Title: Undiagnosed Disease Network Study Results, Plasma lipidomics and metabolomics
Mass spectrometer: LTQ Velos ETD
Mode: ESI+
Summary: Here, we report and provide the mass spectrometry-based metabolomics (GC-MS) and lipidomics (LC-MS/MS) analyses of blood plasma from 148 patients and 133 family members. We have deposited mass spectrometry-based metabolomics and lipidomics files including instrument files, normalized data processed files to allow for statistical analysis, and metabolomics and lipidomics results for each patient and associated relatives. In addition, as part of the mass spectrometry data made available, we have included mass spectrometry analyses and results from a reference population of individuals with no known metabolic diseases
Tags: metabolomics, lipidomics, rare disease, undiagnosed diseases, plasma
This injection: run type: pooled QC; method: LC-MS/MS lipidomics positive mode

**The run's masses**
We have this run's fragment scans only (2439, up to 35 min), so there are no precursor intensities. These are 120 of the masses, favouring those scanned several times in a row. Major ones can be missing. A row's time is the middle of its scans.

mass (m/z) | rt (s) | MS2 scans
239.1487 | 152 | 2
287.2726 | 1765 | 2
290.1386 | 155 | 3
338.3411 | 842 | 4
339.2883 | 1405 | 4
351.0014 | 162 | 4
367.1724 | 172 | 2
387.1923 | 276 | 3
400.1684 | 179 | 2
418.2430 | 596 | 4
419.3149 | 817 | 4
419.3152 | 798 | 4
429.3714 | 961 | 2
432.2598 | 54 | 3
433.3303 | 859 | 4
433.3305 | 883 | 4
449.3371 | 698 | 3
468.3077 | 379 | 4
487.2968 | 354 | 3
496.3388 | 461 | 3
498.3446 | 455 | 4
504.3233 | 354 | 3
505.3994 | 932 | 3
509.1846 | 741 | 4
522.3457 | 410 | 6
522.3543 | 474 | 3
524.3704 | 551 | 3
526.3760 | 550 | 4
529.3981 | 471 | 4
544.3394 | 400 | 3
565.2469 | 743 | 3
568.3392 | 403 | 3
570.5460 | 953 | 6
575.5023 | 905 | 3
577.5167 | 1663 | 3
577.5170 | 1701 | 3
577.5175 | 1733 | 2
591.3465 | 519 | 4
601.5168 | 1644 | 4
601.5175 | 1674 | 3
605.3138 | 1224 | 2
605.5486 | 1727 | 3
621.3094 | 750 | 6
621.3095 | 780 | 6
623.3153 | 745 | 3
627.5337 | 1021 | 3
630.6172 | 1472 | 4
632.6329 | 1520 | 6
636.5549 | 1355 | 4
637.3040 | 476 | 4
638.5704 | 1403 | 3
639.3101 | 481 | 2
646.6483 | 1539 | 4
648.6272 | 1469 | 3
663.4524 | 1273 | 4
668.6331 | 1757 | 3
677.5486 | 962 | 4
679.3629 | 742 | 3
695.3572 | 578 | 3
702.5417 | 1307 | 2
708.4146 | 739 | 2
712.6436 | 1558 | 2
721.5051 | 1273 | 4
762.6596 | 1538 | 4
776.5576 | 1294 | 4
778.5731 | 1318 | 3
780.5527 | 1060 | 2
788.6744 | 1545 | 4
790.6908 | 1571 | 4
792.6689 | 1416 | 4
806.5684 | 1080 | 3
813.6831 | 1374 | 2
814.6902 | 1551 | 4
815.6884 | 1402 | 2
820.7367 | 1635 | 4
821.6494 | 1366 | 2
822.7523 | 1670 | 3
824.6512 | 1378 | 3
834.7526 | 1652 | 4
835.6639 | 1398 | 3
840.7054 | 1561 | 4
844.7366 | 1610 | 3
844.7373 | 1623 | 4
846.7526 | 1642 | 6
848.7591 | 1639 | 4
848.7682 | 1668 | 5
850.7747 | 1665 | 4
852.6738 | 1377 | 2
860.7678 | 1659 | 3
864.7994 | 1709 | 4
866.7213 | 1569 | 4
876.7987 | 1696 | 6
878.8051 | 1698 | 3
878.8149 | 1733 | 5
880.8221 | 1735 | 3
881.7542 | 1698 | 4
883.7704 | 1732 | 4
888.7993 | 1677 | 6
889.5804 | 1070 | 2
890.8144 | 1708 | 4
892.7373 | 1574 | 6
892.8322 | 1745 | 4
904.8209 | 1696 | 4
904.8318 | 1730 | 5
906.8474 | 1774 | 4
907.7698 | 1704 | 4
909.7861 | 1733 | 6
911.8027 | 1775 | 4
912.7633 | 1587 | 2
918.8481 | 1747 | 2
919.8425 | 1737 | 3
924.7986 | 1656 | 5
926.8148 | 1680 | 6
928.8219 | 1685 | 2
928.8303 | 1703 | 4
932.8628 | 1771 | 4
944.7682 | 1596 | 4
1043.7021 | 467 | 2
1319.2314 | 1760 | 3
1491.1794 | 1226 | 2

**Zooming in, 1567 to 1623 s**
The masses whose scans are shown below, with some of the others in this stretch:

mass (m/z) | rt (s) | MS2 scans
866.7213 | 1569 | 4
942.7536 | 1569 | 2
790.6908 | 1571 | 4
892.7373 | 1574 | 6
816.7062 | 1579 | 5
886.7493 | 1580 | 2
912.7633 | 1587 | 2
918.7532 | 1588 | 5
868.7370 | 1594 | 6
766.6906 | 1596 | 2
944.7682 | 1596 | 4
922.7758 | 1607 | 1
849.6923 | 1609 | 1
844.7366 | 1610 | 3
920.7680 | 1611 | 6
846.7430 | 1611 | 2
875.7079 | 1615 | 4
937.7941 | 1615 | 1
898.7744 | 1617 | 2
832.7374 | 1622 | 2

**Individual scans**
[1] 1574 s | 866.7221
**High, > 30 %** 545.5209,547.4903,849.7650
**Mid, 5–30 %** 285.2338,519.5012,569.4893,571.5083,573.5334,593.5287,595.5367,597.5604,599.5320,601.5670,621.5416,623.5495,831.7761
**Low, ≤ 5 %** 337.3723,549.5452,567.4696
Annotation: Tentative composition C55H96NO6+. This scan alone may not settle the call.

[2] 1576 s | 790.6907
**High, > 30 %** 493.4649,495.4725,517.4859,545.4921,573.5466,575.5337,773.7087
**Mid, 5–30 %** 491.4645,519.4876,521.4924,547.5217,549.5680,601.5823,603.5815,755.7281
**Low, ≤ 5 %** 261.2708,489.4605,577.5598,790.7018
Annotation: Ion formula C49H92NO6+; adduct and structure open. This scan alone may not settle the call.

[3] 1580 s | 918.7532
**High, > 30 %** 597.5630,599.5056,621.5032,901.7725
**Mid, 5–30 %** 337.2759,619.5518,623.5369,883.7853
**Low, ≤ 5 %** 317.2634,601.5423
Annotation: Ion formula C59H100NO6+; adduct and structure open.

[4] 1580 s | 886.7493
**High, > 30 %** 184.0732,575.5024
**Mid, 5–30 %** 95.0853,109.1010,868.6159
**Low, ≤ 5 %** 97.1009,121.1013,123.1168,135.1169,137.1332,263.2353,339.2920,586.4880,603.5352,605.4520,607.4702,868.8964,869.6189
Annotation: Fragments with one fitting formula: 109.1010 C8H13+, 95.0853 C7H11+. No confident formula. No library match.

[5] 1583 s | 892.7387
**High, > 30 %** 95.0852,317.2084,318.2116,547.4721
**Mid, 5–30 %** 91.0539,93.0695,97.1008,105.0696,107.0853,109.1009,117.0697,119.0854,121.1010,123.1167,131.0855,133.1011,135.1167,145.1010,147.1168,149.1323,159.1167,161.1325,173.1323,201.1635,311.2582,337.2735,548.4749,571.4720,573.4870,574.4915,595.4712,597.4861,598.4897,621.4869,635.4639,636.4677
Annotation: Ion formula C57H98NO6+; adduct and structure open. Class: Glycerolipids.
Peak formulas, by exact mass:
  91.0539: C7H7+
  93.0695: C7H9+
  95.0852: C7H11+
  97.1008: C7H13+
  105.0696: C8H9+
  107.0853: C8H11+
  109.1009: C8H13+
  117.0697: C9H9+
  119.0854: C9H11+
  121.1010: C9H13+
  123.1167: C9H15+
  131.0855: C10H11+
  133.1011: C10H13+
  135.1167: C10H15+
  145.1010: C11H13+
  147.1168: C11H15+
  149.1323: C11H17+
  159.1167: C12H15+
  161.1325: C12H17+
  173.1323: C13H17+
  201.1635: C15H21+
  311.2582: C19H35O3+
  337.2735: C21H37O3+
  547.4721: C35H63O4+
  571.4720: C37H63O4+
  573.4870: C37H65O4+
  595.4712: C39H63O4+
  597.4861: C39H65O4+
  621.4869: C41H65O4+
  635.4639: C41H63O5+

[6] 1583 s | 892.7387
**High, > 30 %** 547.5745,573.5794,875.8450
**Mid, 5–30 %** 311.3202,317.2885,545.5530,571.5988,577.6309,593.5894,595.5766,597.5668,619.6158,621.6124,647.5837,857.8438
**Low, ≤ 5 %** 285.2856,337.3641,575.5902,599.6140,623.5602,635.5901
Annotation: Tentative composition C57H98NO6+.

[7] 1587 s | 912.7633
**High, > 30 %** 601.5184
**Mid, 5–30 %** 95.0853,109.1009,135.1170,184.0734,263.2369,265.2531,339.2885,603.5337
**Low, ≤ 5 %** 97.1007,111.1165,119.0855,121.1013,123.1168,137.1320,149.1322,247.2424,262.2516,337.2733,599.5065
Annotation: Tentative composition C57H102NO7+.
Peak formulas, by exact mass:
  95.0853: C7H11+
  109.1009: C8H13+
  121.1013: C9H13+
  123.1168: C9H15+
  135.1170: C10H15+
  263.2369: C18H31O+
  265.2531: C18H33O+
  337.2733: C21H37O3+
  339.2885: C21H39O3+
  601.5184: C39H69O4+
  603.5337: C39H71O4+

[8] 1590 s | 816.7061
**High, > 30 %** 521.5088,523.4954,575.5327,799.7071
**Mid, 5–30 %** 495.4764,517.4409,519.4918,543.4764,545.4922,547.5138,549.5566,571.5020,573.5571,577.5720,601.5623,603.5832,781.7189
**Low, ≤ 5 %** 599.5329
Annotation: Tentative composition C51H94NO6+. Class: Glycerolipids.
Peak formulas, by exact mass:
  495.4764: C32H63O3+
  521.5088: C38H65+
  543.4764: C36H63O3+
  545.4922: C36H65O3+
  577.5720: C42H73+
  799.7071: C51H93NO5+•

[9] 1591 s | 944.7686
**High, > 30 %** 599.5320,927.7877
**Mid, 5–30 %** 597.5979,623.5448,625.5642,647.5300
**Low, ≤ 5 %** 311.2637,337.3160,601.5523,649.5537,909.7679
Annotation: Tentative composition C61H102NO6+.

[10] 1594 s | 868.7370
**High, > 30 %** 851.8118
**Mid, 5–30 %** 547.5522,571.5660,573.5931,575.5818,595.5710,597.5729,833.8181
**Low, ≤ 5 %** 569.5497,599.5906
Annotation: Tentative composition C55H98NO6+.

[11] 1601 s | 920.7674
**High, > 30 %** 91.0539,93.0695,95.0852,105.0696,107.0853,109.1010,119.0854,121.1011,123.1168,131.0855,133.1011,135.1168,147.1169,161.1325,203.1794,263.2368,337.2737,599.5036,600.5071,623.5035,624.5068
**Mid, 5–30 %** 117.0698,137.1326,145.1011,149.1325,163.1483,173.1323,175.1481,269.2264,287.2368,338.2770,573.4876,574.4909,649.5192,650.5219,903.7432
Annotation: triacylglycerol; TG 56:8; C59H98O6; [M+NH4]+.
Peak formulas, by exact mass:
  91.0539: C7H7+
  93.0695: C7H9+
  95.0852: C7H11+
  105.0696: C8H9+
  107.0853: C8H11+
  109.1010: C8H13+
  117.0698: C9H9+
  119.0854: C9H11+
  121.1011: C9H13+
  123.1168: C9H15+
  131.0855: C10H11+
  133.1011: C10H13+
  135.1168: C10H15+
  137.1326: C10H17+
  145.1011: C11H13+
  147.1169: C11H15+
  149.1325: C11H17+
  161.1325: C12H17+
  163.1483: C12H19+
  173.1323: C13H17+
  175.1481: C13H19+
  203.1794: C15H23+
  263.2368: C18H31O+
  269.2264: C20H29+
  287.2368: C20H31O+
  337.2737: C21H37O3+
  573.4876: C37H65O4+
  599.5036: C39H67O4+
  623.5035: C41H67O4+
  649.5192: C43H69O4+
  903.7432: C59H99O6+ (NH3 lost)

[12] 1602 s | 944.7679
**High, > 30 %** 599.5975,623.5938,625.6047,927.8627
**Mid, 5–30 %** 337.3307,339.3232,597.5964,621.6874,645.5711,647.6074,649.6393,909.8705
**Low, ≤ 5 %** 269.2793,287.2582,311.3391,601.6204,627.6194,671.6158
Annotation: Tentative composition C61H102NO6+. This scan alone may not settle the call.

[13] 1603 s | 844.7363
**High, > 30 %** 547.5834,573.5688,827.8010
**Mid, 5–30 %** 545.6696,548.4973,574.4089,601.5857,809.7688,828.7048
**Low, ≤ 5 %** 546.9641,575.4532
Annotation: Tentative composition C53H98NO6+. This scan alone may not settle the call.

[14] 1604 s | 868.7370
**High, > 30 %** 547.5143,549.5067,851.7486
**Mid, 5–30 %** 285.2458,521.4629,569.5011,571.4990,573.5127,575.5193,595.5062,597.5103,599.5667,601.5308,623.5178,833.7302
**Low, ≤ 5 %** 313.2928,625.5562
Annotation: Tentative composition C55H98NO6+.

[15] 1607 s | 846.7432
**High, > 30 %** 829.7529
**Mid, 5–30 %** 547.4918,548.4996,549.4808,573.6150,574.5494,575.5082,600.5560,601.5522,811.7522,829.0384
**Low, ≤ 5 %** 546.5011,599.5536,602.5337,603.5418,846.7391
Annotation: Tentative composition C53H98NO6+. What was isolated is the M+2 isotope of that ion.

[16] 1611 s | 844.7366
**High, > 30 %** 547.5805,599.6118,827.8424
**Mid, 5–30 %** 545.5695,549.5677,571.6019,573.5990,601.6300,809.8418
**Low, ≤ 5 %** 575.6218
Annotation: Tentative composition C53H98NO6+.

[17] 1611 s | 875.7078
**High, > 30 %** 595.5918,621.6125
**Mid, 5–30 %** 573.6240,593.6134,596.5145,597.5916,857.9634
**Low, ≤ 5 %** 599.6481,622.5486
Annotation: Ion formula C55H96NaO6+; adduct and structure open. This scan alone may not settle the call.

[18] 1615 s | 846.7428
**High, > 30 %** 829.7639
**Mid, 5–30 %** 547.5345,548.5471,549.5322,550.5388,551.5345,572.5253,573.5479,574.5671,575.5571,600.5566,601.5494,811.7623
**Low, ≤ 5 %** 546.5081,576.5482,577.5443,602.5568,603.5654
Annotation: Ion formula C53H98NO6+; adduct and structure open. What was isolated is the M+2 isotope of that ion.

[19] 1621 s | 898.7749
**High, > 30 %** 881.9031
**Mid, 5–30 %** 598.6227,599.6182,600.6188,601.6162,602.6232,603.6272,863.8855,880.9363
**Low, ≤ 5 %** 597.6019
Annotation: Ion formula C57H102NO6+; adduct and structure open. What was isolated is the M+2 isotope of that ion.

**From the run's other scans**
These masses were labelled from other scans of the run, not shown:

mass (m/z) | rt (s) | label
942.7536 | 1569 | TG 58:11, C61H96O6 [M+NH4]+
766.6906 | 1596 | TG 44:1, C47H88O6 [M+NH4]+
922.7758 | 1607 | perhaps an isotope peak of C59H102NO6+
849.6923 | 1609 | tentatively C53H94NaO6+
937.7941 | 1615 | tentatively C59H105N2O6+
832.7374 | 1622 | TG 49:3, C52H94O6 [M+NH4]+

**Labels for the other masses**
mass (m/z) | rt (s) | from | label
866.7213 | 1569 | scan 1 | tentatively C55H96NO6+
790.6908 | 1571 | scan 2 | probably C49H92NO6+
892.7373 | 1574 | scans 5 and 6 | C57H98NO6+
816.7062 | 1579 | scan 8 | tentatively C51H94NO6+
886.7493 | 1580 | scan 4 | no label
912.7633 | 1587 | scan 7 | tentatively C57H102NO7+
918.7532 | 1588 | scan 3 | probably C59H100NO6+
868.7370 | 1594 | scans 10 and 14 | tentatively C55H98NO6+
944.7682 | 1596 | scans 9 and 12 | tentatively C61H102NO6+
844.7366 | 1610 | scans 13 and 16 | tentatively C53H98NO6+
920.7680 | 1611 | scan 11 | TG 56:8, C59H98O6 [M+NH4]+
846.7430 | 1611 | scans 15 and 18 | perhaps an isotope peak of C53H98NO6+
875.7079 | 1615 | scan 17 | probably C55H96NaO6+
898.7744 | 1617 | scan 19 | perhaps an isotope peak of C57H102NO6+